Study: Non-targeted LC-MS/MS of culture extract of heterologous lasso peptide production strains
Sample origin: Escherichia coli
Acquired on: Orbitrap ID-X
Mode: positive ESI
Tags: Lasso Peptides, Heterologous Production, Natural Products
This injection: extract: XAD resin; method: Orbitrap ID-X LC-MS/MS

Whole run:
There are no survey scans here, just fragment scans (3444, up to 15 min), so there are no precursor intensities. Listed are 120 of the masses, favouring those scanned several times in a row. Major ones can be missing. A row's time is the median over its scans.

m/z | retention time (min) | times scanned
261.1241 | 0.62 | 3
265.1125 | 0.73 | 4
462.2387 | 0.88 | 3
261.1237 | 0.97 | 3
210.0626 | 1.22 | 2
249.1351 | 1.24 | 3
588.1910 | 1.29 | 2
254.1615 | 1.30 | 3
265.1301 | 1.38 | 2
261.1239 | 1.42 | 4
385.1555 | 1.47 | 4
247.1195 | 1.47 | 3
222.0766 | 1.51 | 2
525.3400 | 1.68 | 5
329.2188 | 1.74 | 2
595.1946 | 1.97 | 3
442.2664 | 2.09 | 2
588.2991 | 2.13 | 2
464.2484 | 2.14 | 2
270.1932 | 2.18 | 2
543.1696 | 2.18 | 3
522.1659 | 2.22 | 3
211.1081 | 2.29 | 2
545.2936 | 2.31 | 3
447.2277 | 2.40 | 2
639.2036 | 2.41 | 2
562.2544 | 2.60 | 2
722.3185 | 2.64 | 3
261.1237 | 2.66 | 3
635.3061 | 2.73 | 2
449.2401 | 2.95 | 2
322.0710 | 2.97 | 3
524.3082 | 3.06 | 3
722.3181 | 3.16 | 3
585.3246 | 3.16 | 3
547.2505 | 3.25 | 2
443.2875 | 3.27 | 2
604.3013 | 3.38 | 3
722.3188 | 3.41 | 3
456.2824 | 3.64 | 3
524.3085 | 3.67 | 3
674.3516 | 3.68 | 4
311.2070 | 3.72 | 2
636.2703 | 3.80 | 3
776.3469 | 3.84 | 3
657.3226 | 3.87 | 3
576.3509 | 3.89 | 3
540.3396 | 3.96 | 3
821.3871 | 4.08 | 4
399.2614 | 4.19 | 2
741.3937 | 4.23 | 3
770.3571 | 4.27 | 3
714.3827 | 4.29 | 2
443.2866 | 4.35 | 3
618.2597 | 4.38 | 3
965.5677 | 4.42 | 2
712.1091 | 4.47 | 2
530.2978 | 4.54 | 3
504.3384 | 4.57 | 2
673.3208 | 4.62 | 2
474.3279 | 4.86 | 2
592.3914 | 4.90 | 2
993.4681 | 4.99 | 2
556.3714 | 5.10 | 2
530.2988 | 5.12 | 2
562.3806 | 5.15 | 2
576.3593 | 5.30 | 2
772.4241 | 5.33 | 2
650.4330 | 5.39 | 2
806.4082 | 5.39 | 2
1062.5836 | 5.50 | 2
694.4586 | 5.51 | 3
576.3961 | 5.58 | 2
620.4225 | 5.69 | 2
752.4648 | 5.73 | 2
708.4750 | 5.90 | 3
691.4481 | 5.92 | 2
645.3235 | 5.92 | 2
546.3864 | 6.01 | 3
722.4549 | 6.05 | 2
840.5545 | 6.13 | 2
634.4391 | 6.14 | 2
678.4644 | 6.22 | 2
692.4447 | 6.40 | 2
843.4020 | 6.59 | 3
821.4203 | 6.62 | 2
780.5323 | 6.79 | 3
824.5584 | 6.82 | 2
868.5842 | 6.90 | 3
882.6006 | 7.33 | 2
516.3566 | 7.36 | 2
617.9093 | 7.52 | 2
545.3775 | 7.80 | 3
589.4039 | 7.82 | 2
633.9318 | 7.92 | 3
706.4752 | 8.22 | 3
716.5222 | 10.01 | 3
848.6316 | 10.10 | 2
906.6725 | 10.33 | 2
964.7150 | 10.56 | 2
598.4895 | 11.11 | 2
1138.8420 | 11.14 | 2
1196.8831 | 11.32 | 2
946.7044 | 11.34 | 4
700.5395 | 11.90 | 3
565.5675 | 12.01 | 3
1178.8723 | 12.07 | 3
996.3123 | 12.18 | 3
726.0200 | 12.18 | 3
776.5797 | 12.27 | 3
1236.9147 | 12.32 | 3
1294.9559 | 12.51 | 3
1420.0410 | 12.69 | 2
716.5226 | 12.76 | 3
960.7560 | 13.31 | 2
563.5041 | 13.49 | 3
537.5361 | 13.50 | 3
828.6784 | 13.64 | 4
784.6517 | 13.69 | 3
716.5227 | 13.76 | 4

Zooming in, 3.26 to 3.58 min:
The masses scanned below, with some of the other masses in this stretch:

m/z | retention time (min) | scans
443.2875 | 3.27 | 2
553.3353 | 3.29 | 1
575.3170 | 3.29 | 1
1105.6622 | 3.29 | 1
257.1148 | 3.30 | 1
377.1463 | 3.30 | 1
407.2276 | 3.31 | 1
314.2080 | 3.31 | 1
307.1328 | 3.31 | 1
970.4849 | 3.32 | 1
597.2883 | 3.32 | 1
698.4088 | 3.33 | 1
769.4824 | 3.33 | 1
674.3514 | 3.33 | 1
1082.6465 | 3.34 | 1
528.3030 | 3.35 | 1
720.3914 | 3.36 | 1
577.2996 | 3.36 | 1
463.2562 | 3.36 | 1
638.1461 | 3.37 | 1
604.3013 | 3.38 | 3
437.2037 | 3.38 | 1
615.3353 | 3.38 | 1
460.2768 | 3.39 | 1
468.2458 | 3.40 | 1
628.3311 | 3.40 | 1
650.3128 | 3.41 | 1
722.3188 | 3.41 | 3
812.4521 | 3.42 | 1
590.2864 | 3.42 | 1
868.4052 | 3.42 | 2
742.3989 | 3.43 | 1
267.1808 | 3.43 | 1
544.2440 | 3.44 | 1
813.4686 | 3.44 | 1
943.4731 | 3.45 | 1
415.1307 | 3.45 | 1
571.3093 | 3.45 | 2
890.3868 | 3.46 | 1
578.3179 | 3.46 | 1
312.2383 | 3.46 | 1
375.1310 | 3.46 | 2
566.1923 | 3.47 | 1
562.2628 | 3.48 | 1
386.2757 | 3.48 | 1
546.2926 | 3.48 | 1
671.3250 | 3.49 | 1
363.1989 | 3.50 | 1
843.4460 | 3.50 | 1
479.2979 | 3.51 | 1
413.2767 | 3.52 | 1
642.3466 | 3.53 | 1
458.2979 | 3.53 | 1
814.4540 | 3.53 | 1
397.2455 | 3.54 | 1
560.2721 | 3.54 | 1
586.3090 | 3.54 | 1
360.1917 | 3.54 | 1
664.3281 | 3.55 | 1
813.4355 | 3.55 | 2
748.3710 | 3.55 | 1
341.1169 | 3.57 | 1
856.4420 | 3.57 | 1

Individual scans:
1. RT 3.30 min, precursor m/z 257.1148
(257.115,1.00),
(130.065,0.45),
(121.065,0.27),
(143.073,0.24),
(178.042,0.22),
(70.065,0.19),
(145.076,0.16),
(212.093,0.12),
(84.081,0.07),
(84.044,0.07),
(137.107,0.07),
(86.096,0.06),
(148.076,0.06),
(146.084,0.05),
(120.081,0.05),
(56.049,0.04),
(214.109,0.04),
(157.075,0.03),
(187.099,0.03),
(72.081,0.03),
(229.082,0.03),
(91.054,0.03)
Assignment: C12H13N6O+; most likely C12H12N6O as [M+H]+. No structure assigned.

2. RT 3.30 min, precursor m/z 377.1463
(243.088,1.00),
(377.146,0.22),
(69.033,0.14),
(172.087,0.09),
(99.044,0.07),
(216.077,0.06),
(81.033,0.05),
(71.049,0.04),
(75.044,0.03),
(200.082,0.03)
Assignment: Riboflavin, C17H20N4O6, [M+H]+, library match (level 2). SMILES Cc1cc2nc3c(O)nc(=O)nc-3n(CC(O)C(O)C(O)CO)c2cc1C. Compound class: Organoheterocyclic compounds / Pteridines and derivatives.

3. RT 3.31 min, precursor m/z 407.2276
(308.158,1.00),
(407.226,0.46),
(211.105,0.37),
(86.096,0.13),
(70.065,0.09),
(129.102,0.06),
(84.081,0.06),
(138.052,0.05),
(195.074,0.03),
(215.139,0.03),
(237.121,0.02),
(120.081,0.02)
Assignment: C18H32N4NaO5+; most likely C18H32N4O5 as [M+Na]+. No structure assigned. Likely class: Polypeptides.
Structure candidates for C18H32N4O5 [M+Na]+, most likely first:
  CCC(C)C(N)C(=O)NCC(=O)N1CCCC1C(=O)NC(C(=O)O)C(C)C (in silico) 0.12
  CC(C)CC(N)C(=O)NCC(=O)N1CCCC1C(=O)NC(C(=O)O)C(C)C (in silico) 0.12
  other 0.76

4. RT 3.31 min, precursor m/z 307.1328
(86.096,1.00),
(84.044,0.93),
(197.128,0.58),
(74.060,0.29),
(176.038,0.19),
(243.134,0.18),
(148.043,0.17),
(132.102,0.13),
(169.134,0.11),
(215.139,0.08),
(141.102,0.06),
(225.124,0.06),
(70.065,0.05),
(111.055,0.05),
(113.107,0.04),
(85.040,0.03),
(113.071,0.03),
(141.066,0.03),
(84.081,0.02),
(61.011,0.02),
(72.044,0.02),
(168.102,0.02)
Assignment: C12H23N2O5S+; most likely C12H22N2O5S as [M+H]+. No structure assigned. Likely class: Carboxylic acids and derivatives.

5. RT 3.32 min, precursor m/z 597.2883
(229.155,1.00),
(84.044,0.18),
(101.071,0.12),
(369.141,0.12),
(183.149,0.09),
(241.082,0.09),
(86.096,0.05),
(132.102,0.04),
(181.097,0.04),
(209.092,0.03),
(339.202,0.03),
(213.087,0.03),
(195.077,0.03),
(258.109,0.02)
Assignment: C26H41N6O10+; most likely C26H40N6O10 as [M+H]+. No structure assigned.
Structure candidates for C26H40N6O10 [M+H]+, most likely first:
  CCC(C)C(NC(=O)C1CCCN1C(=O)C(CCC(N)=O)NC(=O)C(CCC(=O)O)NC(=O)C1CCC(=O)N1)C(=O)O (in silico) 0.11
  CC(C)CC(NC(=O)C1CCCN1C(=O)C(CCC(N)=O)NC(=O)C(CCC(=O)O)NC(=O)C1CCC(=O)N1)C(=O)O (in silico) 0.03
  other 0.86

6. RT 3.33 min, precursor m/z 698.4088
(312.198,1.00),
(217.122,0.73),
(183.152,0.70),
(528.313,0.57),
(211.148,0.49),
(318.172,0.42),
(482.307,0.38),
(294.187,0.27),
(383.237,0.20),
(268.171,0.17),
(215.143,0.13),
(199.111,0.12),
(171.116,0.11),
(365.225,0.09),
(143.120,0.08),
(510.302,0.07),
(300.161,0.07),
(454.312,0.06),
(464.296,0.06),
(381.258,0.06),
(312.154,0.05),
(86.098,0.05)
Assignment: C32H56N7O10+; most likely C32H55N7O10 as [M+H]+. No structure assigned. Likely class: Polypeptides.

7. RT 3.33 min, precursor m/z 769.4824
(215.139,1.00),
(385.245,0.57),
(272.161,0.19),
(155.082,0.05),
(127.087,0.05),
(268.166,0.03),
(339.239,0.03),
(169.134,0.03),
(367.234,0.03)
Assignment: Comes out with scan 3, and together they fit one molecule, C18H32N4O5, as [M+Na]+ there and [2M+H]+ here. So this ion is probably C36H65N8O10+.

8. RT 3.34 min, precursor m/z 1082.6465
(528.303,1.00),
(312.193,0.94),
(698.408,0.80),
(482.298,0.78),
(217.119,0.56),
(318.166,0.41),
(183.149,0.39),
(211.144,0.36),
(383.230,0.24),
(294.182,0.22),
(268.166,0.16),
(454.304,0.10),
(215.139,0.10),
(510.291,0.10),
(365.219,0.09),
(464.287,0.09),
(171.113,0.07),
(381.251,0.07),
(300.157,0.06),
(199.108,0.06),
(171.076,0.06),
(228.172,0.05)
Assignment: Low-mass fragments fit 171.113 C8H15N2O2+, 171.076 C7H11N2O3+. Formula: undetermined. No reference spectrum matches.

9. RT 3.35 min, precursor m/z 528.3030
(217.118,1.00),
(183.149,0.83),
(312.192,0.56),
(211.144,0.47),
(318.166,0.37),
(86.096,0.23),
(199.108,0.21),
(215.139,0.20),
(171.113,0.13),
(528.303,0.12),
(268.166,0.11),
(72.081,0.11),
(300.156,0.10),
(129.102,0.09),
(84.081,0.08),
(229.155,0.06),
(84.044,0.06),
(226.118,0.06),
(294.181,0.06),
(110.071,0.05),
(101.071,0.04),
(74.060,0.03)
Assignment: C24H42N5O8+; most likely C24H41N5O8 as [M+H]+. No structure assigned. Likely class: Polypeptides.
Structure candidates for C24H41N5O8 [M+H]+, most likely first:
  CC(C)CC(NC(=O)C1CCCN1)C(=O)NC(C(=O)N1CCCC1C(=O)NC(C(=O)O)C(C)O)C(C)O (in silico) 0.13
  CCC(C)C(NC(=O)C1CCCN1)C(=O)NC(C(=O)N1CCCC1C(=O)NC(C(=O)O)C(C)O)C(C)O (in silico) 0.05
  other 0.82

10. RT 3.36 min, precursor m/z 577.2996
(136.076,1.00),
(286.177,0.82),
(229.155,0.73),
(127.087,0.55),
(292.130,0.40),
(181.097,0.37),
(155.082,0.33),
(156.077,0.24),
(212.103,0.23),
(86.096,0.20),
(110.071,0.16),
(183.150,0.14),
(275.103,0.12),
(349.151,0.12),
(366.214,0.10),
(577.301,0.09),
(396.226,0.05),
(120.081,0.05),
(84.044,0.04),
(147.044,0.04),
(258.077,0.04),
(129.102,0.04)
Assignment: C27H41N6O8+; most likely C27H40N6O8 as [M+H]+. No structure assigned.

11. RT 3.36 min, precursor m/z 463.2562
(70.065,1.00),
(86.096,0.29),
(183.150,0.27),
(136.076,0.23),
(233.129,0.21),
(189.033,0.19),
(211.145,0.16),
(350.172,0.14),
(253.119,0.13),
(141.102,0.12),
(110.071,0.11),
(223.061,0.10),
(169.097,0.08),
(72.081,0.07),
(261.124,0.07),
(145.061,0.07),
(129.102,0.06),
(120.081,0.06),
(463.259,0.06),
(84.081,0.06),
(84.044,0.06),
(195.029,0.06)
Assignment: C23H35N4O6+; most likely C23H34N4O6 as [M+H]+. No structure assigned. Likely class: Polypeptides.

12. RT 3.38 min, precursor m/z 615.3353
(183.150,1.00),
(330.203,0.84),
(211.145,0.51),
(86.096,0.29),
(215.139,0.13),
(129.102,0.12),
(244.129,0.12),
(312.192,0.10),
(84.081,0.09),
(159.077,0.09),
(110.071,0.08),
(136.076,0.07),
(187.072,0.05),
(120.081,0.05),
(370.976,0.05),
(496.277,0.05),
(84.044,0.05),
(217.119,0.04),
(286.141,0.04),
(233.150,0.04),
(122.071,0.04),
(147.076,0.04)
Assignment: C27H47N6O10+; most likely C27H46N6O10 as [M+H]+. No structure assigned.

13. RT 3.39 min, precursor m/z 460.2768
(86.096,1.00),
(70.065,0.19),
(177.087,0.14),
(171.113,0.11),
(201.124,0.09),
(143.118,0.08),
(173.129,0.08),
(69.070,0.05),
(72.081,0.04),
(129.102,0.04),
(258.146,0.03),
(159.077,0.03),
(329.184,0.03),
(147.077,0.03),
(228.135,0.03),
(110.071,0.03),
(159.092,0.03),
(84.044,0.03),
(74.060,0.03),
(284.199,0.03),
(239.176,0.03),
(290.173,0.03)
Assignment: Ion formula probably C20H38N5O7+. This scan alone may not settle the call.

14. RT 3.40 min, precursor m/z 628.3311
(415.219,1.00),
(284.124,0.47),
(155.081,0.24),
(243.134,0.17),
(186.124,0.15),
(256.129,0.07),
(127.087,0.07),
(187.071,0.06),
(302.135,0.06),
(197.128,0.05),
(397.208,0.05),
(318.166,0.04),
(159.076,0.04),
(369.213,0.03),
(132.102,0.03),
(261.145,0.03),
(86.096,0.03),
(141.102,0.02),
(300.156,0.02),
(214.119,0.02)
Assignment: C27H46N7O10+; most likely C27H45N7O10 as [M+H]+. No structure assigned.
Structure candidates for C27H45N7O10 [M+H]+, most likely first:
  CCC(C)C(NC(=O)C(CCC(=O)O)NC(=O)CNC(=O)C1CCCN1C(=O)C(NC(=O)C(N)CC(N)=O)C(C)C)C(=O)O (in silico) 0.08
  CC(C)CC(NC(=O)C(CCC(=O)O)NC(=O)CNC(=O)C1CCCN1C(=O)C(NC(=O)C(N)CC(N)=O)C(C)C)C(=O)O (in silico) 0.03
  other 0.89

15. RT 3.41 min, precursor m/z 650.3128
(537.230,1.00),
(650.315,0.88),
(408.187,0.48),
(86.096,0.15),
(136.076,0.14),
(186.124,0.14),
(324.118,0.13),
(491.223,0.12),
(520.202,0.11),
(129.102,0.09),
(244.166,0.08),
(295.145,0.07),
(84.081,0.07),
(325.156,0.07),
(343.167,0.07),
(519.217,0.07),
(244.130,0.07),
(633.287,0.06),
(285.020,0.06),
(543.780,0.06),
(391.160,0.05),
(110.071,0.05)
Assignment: Elutes with scan 14, and the two masses fit one molecule, C27H45N7O10, as [M+H]+ there and [M+Na]+ here. The ion is then C27H45N7NaO10+.

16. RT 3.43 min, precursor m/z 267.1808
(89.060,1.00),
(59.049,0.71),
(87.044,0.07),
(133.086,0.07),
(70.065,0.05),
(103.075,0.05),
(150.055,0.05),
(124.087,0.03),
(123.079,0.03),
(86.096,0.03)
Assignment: C12H27O6+; most likely C12H26O6 as [M+H]+. No structure assigned. Likely class: Organooxygen compounds.
Structure candidates for C12H26O6 [M+H]+, most likely first:
  CC(O)COCCOCCOCCOCC(C)O 0.08
  CC(CO)OCCOCCOCCOC(C)CO 0.05
  OCCCOCCOCCOCCOCCCO 0.05
  CC(CO)OCC(C)OCCOCCOCCO (in silico) 0.04
  CC(O)COC(C)COCCOCCOCCO (in silico) 0.03
  other 0.75

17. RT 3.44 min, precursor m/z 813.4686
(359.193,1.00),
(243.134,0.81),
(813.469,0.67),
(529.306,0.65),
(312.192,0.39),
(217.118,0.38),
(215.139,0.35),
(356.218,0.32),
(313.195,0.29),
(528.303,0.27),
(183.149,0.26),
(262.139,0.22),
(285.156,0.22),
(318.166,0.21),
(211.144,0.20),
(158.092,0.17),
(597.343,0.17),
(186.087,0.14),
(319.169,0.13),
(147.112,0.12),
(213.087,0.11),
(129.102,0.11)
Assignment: Low-mass fragments fit 158.092 C6H12N3O2+, 147.112 C6H15N2O2+. Formula: undetermined. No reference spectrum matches.

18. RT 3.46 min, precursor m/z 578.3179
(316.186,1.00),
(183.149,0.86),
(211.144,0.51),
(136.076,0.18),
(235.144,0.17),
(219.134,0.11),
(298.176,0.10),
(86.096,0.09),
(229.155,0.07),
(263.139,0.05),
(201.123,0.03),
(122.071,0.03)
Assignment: C28H44N5O8+; most likely C28H43N5O8 as [M+H]+. No structure assigned.

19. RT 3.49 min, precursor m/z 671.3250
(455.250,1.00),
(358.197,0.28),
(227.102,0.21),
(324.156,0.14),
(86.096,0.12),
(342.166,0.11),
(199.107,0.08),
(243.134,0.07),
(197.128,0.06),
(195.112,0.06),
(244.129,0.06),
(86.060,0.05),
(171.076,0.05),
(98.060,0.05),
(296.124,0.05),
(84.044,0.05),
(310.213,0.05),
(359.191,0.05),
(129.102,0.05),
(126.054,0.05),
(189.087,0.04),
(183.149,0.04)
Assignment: C29H47N6O12+; most likely C29H46N6O12 as [M+H]+. No structure assigned.

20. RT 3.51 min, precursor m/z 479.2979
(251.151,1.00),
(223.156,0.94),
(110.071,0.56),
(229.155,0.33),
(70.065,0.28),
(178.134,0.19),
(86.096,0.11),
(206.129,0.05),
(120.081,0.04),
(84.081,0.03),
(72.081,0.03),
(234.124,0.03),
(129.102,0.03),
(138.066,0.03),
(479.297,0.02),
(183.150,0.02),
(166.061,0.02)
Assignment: Ion formula C23H39N6O5+; adduct and structure open. Likely class: Polypeptides.

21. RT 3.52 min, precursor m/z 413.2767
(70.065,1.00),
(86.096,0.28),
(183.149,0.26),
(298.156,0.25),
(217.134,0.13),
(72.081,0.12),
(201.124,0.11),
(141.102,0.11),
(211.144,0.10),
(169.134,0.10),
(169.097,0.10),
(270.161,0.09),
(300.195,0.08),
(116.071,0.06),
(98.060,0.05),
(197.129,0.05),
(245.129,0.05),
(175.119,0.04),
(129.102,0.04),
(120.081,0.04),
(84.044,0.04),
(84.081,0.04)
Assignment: C20H37N4O5+; most likely C20H36N4O5 as [M+H]+. No structure assigned. Likely class: Polypeptides.

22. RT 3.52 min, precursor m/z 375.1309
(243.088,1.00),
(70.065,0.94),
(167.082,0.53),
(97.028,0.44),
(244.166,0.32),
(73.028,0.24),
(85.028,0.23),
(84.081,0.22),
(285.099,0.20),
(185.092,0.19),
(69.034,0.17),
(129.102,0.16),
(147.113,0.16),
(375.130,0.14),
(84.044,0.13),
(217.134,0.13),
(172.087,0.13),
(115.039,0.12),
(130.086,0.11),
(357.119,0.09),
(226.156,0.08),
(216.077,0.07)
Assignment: C17H19N4O6+; most likely C17H18N4O6 as [M+H]+. No structure assigned. Likely class: Pteridines and derivatives.

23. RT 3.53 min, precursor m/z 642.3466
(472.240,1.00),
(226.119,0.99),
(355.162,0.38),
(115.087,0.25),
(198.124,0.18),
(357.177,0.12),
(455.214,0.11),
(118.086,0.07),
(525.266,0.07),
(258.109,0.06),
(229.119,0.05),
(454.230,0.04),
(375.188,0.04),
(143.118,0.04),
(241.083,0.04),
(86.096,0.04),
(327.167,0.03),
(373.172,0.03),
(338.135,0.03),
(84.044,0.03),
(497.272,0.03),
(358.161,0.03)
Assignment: C28H48N7O10+; most likely C28H47N7O10 as [M+H]+. No structure assigned. Likely class: Polypeptides.
Structure candidates for C28H47N7O10 [M+H]+, most likely first:
  CCC(C)C(NC(=O)CN)C(=O)N1CCCC1C(=O)NC(CCC(N)=O)C(=O)NC(CCC(=O)O)C(=O)NC(C(=O)O)C(C)C (in silico) 0.10
  other 0.90

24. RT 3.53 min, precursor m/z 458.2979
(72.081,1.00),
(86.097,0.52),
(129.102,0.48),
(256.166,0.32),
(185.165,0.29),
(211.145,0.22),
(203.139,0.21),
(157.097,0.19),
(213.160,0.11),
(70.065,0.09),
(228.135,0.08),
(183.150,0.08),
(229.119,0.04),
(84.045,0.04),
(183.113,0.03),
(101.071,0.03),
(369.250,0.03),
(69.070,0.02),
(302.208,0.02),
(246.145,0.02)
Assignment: C21H40N5O6+; most likely C21H39N5O6 as [M+H]+. No structure assigned.

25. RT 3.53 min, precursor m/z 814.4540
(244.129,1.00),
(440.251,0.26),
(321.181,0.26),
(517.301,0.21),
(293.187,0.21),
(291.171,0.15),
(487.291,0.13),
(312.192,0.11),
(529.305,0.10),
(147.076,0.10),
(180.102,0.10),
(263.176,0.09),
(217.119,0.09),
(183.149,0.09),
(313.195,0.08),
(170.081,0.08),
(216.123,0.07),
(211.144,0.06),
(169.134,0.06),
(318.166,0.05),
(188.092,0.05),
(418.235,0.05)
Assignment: Low-mass fragments fit 170.081 C8H12NO3+, 169.134 C9H17N2O+, 147.076 C5H11N2O3+. Formula: undetermined. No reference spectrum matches.

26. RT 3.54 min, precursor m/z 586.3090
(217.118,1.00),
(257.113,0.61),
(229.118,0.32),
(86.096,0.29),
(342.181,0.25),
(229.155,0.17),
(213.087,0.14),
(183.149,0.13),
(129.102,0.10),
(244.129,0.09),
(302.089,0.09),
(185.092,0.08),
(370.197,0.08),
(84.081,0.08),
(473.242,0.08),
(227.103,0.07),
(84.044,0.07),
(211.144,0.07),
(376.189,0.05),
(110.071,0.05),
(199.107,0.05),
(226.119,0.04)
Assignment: C26H44N5O10+; most likely C26H43N5O10 as [M+H]+. No structure assigned. This scan alone may not settle the call.

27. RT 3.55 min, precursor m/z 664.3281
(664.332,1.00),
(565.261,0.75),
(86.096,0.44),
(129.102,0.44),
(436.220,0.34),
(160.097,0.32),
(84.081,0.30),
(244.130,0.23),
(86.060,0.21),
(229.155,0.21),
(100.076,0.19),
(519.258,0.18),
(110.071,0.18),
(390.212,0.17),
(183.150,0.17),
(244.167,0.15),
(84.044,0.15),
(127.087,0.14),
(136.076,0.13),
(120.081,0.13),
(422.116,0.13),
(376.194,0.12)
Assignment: Appears at about the same time as scan 23, and together they fit one molecule, C28H47N7O10, as [M+H]+ there and [M+Na]+ here. Without that clue: Low-mass fragments fit 160.097 C7H14NO3+, 129.102 C6H13N2O+, 86.096 C5H12N+, 86.060 C4H8NO+, 84.081 C5H10N+. Formula candidates: C29H50N3O14+, score 0.09. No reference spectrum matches.

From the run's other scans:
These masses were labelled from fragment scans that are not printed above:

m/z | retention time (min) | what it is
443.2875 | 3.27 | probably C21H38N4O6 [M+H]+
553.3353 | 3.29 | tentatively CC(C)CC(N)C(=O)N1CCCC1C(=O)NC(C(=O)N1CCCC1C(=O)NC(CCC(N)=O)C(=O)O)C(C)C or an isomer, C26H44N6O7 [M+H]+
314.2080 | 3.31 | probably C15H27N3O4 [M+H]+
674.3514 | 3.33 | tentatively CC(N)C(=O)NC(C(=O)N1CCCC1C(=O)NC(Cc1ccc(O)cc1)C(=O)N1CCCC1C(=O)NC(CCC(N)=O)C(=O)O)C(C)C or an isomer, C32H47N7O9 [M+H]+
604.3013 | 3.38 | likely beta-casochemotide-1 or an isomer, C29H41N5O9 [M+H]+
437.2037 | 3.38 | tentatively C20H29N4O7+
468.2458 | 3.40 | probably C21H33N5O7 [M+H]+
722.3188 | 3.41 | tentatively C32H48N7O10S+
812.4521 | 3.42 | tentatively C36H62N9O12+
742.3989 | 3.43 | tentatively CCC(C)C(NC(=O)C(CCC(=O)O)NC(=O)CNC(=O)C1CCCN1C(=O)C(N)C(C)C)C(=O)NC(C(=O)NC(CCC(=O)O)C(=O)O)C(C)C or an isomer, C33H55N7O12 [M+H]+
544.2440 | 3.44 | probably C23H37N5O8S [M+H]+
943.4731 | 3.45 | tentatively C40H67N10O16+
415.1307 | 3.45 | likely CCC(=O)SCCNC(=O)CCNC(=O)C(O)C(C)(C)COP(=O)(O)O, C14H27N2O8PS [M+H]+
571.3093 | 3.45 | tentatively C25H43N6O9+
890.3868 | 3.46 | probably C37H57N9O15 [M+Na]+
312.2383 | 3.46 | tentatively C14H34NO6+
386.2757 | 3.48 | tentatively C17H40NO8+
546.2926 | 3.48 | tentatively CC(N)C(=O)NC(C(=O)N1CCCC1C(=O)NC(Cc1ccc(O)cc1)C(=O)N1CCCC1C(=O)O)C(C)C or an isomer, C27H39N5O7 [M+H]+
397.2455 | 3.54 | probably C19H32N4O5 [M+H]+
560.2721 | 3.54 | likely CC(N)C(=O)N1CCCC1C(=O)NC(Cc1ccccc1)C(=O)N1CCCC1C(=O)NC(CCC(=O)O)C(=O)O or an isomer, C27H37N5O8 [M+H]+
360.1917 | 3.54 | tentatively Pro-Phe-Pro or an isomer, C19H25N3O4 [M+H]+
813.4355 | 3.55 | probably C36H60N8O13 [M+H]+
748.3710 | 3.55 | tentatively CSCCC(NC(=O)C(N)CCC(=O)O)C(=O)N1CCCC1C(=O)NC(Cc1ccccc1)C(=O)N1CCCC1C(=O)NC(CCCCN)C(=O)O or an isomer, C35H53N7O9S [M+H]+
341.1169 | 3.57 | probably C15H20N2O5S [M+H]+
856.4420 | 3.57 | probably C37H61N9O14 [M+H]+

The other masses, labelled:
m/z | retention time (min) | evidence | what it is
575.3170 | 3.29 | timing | probably [M+Na]+ of the molecule that gives 553.3353 (C26H44N6O7)
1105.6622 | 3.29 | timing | probably [2M+H]+ of the molecule that gives 553.3353 (C26H44N6O7)
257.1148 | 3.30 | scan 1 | probably C12H12N6O [M+H]+
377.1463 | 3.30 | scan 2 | putatively Riboflavin, C17H20N4O6 [M+H]+
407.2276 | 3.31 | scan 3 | probably C18H32N4O5 [M+Na]+
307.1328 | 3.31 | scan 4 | probably C12H22N2O5S [M+H]+
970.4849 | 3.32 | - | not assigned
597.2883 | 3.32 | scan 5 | probably C26H40N6O10 [M+H]+
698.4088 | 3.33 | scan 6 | probably C32H55N7O10 [M+H]+
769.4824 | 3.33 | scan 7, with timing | probably [2M+H]+ of the molecule that gives 407.2276 (C18H32N4O5)
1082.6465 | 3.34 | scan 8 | not assigned
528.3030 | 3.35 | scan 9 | probably C24H41N5O8 [M+H]+
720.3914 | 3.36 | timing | probably [M+Na]+ of the molecule that gives 698.4088 (C32H55N7O10)
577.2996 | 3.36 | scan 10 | probably C27H40N6O8 [M+H]+
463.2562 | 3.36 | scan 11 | probably C23H34N4O6 [M+H]+
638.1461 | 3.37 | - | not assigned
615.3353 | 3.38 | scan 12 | probably C27H46N6O10 [M+H]+
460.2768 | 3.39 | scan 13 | tentatively C20H38N5O7+
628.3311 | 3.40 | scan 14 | probably C27H45N7O10 [M+H]+
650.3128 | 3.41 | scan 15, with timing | probably [M+Na]+ of the molecule that gives 628.3311 (C27H45N7O10)
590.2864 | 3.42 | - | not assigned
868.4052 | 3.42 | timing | probably [M+H]+ of the molecule that gives 890.3868 (C37H57N9O15)
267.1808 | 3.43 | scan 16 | probably C12H26O6 [M+H]+
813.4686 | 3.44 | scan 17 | not assigned
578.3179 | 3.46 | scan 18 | probably C28H43N5O8 [M+H]+
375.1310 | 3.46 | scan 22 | probably C17H18N4O6 [M+H]+
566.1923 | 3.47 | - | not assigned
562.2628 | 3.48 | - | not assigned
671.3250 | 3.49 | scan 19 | probably C29H46N6O12 [M+H]+
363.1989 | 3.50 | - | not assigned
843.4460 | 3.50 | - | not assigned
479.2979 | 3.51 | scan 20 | C23H39N6O5+
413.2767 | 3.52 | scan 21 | probably C20H36N4O5 [M+H]+
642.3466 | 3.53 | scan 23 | probably C28H47N7O10 [M+H]+
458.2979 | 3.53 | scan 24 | probably C21H39N5O6 [M+H]+
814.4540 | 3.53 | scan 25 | not assigned
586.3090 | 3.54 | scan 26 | probably C26H43N5O10 [M+H]+
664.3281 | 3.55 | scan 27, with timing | probably [M+Na]+ of the molecule that gives 642.3466 (C28H47N7O10)

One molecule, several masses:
- At 3.29 min, 3 masses probably come from one molecule, tentatively CC(C)CC(N)C(=O)N1CCCC1C(=O)NC(C(=O)N1CCCC1C(=O)NC(CCC(N)=O)C(=O)O)C(C)C or an isomer (C26H44N6O7): 553.3353 [M+H]+, 575.3170 [M+Na]+ and 1105.6622 [2M+H]+.
- At 3.31 min, 2 masses probably come from one molecule, C18H32N4O5: 407.2276 [M+Na]+ and 769.4824 [2M+H]+.
- At 3.33 min, 2 masses probably come from one molecule, C32H55N7O10: 698.4088 [M+H]+ and 720.3914 [M+Na]+.
- At 3.40 min, 2 masses probably come from one molecule, C27H45N7O10: 628.3311 [M+H]+ and 650.3128 [M+Na]+.
- At 3.46 min, 2 masses probably come from one molecule, C37H57N9O15: 890.3868 [M+Na]+ and 868.4052 [M+H]+.
- At 3.53 min, 2 masses probably come from one molecule, C28H47N7O10: 642.3466 [M+H]+ and 664.3281 [M+Na]+.